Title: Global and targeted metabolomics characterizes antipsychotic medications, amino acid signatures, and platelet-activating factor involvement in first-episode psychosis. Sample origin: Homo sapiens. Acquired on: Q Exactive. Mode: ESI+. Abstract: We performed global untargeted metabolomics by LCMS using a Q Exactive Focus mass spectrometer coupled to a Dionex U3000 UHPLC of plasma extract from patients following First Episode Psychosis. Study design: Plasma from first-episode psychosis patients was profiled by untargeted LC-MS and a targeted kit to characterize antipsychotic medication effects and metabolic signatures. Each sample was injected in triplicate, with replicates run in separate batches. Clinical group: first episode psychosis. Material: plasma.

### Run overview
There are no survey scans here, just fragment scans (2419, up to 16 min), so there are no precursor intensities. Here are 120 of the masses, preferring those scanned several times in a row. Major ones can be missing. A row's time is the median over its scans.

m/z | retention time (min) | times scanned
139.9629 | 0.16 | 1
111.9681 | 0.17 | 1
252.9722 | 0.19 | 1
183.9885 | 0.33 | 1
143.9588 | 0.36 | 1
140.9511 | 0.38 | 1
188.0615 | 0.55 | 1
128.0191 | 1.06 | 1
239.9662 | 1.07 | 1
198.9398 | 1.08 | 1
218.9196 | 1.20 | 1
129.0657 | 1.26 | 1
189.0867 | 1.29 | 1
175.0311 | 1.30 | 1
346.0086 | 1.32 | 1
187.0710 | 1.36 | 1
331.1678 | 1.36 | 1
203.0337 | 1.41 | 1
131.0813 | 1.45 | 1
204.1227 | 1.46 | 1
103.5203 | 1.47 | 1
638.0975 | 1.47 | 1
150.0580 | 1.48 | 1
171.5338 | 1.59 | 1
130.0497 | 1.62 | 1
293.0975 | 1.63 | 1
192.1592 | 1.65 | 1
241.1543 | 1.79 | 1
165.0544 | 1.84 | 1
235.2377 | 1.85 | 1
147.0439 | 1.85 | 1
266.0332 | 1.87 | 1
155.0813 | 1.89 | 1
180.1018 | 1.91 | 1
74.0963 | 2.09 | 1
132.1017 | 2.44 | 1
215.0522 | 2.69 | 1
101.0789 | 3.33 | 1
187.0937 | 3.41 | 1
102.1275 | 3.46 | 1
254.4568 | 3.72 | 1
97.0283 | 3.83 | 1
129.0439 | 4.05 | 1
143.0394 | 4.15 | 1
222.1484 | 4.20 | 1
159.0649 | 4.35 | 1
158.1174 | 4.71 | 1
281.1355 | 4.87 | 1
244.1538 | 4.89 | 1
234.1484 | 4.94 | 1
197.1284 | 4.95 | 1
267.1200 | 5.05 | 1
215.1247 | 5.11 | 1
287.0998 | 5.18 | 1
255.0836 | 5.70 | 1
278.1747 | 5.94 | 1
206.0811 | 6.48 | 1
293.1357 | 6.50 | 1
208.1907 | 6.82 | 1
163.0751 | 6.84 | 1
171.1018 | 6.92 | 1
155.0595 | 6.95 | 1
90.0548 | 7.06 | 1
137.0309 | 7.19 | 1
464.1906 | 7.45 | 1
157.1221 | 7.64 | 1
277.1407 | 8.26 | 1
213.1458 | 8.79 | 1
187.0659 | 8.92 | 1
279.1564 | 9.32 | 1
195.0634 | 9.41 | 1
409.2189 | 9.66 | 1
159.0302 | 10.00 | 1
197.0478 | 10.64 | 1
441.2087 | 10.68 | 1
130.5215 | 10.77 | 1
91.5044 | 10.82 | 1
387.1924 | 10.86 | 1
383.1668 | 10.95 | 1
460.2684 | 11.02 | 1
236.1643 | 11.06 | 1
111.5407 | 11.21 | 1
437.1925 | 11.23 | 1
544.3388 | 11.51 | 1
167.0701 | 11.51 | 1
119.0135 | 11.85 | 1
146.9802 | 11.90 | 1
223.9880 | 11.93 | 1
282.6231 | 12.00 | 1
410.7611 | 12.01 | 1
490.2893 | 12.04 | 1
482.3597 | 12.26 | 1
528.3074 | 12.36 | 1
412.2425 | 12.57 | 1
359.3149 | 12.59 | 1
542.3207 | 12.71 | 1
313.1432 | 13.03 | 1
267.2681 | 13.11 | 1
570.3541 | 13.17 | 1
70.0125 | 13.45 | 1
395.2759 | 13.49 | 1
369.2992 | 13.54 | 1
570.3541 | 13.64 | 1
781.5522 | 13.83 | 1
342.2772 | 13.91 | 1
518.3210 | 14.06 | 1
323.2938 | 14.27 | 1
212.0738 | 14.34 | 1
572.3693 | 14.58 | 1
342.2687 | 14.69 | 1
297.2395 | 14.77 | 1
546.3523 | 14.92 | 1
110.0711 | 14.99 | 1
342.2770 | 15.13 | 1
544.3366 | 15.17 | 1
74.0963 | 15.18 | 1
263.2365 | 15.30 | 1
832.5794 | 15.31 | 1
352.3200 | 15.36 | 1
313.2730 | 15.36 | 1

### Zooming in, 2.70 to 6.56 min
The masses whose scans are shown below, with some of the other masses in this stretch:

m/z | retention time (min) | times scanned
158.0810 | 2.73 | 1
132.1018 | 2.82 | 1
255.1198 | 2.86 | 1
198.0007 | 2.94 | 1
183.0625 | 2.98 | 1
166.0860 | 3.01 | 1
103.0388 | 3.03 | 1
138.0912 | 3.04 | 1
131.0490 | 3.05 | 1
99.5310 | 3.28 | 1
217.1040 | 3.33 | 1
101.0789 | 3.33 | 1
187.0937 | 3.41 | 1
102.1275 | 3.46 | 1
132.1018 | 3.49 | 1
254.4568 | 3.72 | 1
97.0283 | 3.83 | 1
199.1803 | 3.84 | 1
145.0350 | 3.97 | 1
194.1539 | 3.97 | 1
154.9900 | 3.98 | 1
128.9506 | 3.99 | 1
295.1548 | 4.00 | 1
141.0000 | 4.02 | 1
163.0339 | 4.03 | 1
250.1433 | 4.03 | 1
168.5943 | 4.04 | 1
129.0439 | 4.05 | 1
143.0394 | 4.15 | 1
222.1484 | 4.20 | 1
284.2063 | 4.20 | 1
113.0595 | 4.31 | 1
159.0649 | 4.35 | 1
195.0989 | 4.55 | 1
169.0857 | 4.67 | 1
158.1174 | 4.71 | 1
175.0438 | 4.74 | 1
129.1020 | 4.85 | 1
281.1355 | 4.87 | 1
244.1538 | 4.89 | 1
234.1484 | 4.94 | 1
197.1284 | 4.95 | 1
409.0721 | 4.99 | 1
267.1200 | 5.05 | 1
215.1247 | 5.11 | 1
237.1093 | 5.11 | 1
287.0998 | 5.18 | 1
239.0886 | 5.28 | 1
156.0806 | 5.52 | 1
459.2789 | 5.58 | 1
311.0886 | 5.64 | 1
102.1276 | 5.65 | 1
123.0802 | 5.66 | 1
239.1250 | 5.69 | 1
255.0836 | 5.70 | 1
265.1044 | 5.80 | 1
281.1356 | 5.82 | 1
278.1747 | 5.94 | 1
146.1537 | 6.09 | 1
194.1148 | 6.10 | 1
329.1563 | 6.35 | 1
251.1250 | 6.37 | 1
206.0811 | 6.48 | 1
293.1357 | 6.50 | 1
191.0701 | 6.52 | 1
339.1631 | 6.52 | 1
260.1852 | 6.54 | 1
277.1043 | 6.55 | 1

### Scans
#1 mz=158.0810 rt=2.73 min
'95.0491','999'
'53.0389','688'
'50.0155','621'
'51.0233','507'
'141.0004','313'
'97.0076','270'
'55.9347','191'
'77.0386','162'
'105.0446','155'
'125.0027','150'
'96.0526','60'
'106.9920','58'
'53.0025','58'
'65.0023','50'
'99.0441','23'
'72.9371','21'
Assigned product ions: 95.0491 C6H7O+, 53.0389 C4H5+. The ion is C7H12NO3+.

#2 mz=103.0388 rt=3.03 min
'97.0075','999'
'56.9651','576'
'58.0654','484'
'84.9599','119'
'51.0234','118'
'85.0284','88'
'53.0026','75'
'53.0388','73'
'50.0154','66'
Assigned product ions: 85.0284 C4H5O2+, 53.0026 C3HO+. Ion C4H7O3+, likely [M+H]+ of C4H6O3; structure open. Much of the strong signal is not assigned to this ion.

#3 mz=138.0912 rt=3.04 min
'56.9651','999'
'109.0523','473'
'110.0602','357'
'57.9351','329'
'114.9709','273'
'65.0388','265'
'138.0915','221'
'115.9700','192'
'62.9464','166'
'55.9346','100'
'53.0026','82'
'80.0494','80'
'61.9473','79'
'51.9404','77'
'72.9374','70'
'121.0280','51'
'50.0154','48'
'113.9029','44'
Neutral losses: C2H4 to 110.0602. The ion is C8H12NO+. Another ion of the same compound would help confirm this. Much of the strong signal is not assigned to this ion.

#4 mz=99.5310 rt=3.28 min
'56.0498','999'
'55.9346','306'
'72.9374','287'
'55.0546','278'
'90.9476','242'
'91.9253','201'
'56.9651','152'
No annotation.

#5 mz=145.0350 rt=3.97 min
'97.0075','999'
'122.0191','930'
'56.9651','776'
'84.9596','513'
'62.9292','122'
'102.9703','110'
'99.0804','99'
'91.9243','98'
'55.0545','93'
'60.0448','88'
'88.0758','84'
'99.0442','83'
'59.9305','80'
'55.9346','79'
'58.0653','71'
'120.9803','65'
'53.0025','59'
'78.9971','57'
Unassigned.

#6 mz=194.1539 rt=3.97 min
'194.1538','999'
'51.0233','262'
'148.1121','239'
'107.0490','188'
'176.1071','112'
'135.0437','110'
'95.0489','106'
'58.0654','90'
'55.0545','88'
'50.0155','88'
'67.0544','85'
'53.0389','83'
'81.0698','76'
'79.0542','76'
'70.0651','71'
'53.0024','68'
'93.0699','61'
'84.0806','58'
Neutral losses: C2H6O to 148.1121. Peaks explained: 148.1121 C10H14N+, 107.0490 C7H7O+, 95.0489 C6H7O+, 51.0233 C4H3+. Best ion formula, uncertain: C12H20NO+.

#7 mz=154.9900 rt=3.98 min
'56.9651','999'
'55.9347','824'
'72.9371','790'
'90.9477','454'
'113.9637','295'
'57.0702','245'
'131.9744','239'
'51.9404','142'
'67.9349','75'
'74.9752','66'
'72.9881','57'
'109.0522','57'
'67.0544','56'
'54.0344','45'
Likely inorganic or metal-containing ion.

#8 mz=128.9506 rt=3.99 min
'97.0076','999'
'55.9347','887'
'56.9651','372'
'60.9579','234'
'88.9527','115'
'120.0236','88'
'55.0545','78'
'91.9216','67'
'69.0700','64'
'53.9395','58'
Likely iron adduct ion: FeC2H3NO2+.

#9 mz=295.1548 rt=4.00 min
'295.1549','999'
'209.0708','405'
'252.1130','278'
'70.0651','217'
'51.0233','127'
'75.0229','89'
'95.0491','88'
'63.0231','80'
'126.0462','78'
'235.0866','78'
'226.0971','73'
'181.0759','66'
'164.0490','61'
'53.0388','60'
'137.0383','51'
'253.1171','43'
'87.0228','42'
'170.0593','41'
Fragment formulas: 252.1130 C15H14N3O+, 209.0708 C13H9N2O+, 70.0651 C4H8N+, 51.0233 C4H3+. Ion C17H19N4O+, likely [M+H]+ of C17H18N4O; structure open. Likely class: Benzodiazepines.
Ranked candidates for C17H18N4O [M+H]+: 0.15 6-piperazin-1-yl-11H-benzo[b][1,4]benzodiazepin-3-ol, Oc1ccc2c(c1)N=C(N1CCNCC1)c1ccccc1N2; 0.07 O=C1CC=CC2=C1C(N1CCNCC1)=Nc1ccccc1N2; 0.03 6-piperazin-1-yl-11H-benzo[b][1,4]benzodiazepin-2-ol, Oc1ccc2c(c1)Nc1ccccc1C(N1CCNCC1)=N2 (in silico); 0.75 other

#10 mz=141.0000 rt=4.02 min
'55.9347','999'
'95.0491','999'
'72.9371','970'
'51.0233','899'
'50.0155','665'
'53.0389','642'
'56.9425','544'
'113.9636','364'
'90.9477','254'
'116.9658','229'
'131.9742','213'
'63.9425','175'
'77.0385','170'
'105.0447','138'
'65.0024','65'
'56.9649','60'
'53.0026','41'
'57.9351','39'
Assigned product ions: 77.0385 C6H5+, 65.0024 C4HO+, 53.0389 C4H5+, 53.0026 C3HO+, 51.0233 C4H3+. The ion is C6H5O2S+. Much of the strong signal is not assigned to this ion.

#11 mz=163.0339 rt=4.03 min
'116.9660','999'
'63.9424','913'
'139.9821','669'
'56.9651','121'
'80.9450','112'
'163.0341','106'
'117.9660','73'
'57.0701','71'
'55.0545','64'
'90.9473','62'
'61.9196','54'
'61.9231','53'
Likely inorganic or metal-containing ion.

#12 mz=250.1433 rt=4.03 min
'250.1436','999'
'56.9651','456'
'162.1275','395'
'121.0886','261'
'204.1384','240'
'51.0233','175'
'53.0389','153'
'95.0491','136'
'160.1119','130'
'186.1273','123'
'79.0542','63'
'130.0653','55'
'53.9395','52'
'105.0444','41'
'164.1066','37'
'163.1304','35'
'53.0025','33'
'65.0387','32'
Neutral losses: CH2O2 to 204.1384, CH2O2 + H2O to 186.1273. Assigned ions: 204.1384 C13H18NO+, 162.1275 C11H16N+, 51.0233 C4H3+. The ion is C14H20NO3+. Likely class: Carboxylic acids and derivatives.

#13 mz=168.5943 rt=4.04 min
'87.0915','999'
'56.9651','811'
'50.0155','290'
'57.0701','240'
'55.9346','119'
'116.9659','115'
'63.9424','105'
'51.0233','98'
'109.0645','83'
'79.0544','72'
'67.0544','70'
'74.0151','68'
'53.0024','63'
No annotation.

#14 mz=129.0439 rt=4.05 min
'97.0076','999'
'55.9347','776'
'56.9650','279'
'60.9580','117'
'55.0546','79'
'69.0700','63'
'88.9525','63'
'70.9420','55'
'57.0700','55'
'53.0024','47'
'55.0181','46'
Fragments with one fitting formula: 55.0546 C4H7+.

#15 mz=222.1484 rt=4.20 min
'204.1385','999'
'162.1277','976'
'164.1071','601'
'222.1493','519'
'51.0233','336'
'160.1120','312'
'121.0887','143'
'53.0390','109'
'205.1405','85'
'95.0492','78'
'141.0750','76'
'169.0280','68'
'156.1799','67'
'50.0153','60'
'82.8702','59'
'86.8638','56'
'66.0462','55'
Assigned product ions: 204.1385 C13H18NO+, 162.1277 C11H16N+. The ion is C13H20NO2+.

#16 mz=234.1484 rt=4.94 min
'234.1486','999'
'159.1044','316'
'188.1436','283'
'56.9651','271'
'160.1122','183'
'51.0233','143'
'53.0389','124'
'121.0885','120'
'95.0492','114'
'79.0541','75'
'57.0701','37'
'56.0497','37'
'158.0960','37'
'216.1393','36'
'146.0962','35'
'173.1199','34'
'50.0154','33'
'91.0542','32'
The ion is C14H20NO2+.

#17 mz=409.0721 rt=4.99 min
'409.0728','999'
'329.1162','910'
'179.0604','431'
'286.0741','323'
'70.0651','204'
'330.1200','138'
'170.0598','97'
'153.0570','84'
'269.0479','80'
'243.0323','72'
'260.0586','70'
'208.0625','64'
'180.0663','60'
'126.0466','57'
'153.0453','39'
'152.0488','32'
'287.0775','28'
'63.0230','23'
Fragment formulas: 329.1162 C17H18ClN4O+, 286.0741 C15H13ClN3O+. Ion C17H18ClN4O4S+, likely [M+H]+ of C17H17ClN4O4S; structure open. Likely class: Benzodiazepines.
Ranked candidates for C17H17ClN4O4S [M+H]+: 0.31 O=S(=O)(O)Oc1cc2c(cc1Cl)N=C(N1CCNCC1)c1ccccc1N2; 0.12 O=S(=O)(O)Oc1c(Cl)ccc2c1N=C(N1CCNCC1)c1ccccc1N2; 0.03 O=S(=O)(O)Oc1ccc2c(c1)N=C(N1CCNCC1)c1cc(Cl)ccc1N2 (in silico); 0.54 other

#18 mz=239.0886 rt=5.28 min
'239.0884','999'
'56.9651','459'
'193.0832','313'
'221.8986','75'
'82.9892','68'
Neutral losses: CH2O2 to 193.0832. Best ion formula, uncertain: C10H16NaO5+.

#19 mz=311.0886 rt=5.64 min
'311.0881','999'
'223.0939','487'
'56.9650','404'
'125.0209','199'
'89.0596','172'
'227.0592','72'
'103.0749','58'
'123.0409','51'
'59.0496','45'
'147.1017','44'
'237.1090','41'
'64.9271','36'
Fragments with one fitting formula: 147.1017 C7H15O3+, 89.0596 C4H9O2+, 59.0496 C3H7O+. Possible markers: 89.0596 (polyethylene glycol unit).

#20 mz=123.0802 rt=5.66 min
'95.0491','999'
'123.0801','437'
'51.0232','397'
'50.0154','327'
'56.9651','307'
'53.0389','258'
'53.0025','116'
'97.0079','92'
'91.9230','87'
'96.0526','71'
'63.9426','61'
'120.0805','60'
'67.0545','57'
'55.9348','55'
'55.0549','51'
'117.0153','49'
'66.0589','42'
Peaks explained: 95.0491 C6H7O+, 53.0389 C4H5+, 53.0025 C3HO+, 51.0232 C4H3+. Ion C8H11O+, likely [M+H]+ of C8H10O; structure open.
Ranked candidates for C8H10O [M+H]+: 0.22 Ethyl phenyl ether, CCOc1ccccc1; 0.09 4-Ethylphenol, CCc1ccc(O)cc1; 0.07 2-Ethylphenol, CCc1ccccc1O; 0.62 other

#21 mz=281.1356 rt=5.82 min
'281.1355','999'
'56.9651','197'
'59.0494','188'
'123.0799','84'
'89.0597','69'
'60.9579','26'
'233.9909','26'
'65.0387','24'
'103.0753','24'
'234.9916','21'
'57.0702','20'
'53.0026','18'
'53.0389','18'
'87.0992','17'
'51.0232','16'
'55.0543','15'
Fragments with one fitting formula: 103.0753 C5H11O2+, 89.0597 C4H9O2+, 65.0387 C5H5+, 59.0494 C3H7O+, 57.0702 C4H9+. Possible markers: 89.0597 (polyethylene glycol unit).

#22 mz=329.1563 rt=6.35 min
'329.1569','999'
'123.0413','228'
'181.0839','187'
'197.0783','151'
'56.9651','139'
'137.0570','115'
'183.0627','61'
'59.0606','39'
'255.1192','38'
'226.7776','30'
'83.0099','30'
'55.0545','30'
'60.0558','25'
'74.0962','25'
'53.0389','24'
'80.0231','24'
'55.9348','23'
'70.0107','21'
Fragments with one fitting formula: 74.0962 C4H12N+, 59.0606 C2H7N2+, 55.0545 C4H7+, 53.0389 C4H5+.

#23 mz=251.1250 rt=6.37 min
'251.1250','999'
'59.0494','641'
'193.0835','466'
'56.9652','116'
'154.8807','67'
Assigned ions: 193.0835 C9H14NaO3+, 59.0494 C3H7O+. The ion is C12H20NaO4+.

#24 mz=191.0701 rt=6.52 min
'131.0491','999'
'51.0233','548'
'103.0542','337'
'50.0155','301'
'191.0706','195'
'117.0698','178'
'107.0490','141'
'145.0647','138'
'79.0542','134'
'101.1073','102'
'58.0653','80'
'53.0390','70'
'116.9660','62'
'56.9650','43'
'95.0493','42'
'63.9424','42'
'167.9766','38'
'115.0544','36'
Peaks explained: 145.0647 C10H9O+, 131.0491 C9H7O+, 117.0698 C9H9+, 107.0490 C7H7O+, 103.0542 C8H7+, 51.0233 C4H3+. The ion is C11H11O3+.

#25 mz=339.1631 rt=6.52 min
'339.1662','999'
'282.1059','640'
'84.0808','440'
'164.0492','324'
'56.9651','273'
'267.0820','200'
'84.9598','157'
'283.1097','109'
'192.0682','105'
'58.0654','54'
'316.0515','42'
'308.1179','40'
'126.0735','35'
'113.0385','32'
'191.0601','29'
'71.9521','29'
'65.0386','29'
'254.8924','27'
Candidate ion formulas, none certain: C19H23N4S+ 0.80. If C19H23N4S+: fragment formulas: 282.1059 C16H16N3S+, 191.0601 C13H7N2+, 113.0385 C9H5+, 84.0808 C5H10N+, 65.0386 C5H5+, 58.0654 C3H8N+.

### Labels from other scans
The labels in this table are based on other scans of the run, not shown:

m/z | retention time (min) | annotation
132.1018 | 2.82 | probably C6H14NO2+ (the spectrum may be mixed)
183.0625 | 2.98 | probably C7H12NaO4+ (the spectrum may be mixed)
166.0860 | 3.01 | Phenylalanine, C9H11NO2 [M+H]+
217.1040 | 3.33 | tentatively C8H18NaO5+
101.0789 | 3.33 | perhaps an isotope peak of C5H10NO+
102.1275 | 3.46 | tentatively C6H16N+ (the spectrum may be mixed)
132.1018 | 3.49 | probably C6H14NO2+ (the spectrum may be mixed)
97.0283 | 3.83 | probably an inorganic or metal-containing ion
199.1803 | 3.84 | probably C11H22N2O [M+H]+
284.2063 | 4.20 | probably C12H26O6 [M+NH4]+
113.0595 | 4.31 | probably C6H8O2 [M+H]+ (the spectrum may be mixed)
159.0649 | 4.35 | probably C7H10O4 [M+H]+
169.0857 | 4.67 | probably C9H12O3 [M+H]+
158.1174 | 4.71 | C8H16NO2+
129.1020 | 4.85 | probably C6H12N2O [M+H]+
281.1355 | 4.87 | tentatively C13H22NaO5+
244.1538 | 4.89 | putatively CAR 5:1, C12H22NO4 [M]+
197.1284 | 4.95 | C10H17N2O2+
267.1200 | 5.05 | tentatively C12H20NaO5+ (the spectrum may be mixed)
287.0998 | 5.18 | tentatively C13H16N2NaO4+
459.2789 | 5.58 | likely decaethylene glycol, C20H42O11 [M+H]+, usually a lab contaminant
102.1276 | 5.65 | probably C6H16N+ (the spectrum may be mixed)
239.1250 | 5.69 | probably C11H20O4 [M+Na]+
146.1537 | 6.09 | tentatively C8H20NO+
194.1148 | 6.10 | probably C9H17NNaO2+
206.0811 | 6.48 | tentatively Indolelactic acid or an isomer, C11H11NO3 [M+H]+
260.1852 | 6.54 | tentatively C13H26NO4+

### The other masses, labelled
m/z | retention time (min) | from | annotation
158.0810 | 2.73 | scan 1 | C7H12NO3+
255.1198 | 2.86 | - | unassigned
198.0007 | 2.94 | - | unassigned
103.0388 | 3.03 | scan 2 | probably C4H6O3 [M+H]+ (the spectrum may be mixed)
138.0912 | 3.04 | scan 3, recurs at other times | probably C8H12NO+ (the spectrum may be mixed) (perhaps background, or a peak's tail)
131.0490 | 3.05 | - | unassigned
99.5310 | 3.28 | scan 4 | unassigned
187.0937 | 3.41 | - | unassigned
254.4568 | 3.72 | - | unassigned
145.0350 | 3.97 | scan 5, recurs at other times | unassigned (perhaps background, or a peak's tail)
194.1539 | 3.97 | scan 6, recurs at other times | tentatively C12H20NO+ (perhaps background, or a peak's tail)
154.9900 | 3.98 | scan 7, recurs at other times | probably an inorganic or metal-containing ion (perhaps background, or a peak's tail)
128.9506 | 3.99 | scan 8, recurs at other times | probably an iron adduct ion (perhaps background, or a peak's tail)
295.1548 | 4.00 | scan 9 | probably C17H18N4O [M+H]+
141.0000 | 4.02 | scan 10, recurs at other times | probably C6H5O2S+ (the spectrum may be mixed) (perhaps background, or a peak's tail)
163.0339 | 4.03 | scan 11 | probably an inorganic or metal-containing ion
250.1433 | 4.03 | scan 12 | C14H20NO3+
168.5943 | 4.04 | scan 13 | unassigned
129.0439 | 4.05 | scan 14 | unassigned
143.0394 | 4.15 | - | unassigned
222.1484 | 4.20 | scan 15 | C13H20NO2+
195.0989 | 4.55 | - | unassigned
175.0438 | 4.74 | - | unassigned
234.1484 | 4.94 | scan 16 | C14H20NO2+
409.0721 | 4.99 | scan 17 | probably C17H17ClN4O4S [M+H]+
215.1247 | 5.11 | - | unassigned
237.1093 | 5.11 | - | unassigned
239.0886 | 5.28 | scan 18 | tentatively C10H16NaO5+
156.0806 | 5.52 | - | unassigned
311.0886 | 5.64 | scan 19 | unassigned
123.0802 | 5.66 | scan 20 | probably C8H10O [M+H]+
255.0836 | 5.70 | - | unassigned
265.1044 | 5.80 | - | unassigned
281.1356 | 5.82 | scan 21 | unassigned
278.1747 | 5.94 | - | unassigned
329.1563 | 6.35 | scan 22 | unassigned
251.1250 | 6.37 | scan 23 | C12H20NaO4+
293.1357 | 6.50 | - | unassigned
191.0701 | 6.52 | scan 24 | C11H11O3+
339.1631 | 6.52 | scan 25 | unassigned
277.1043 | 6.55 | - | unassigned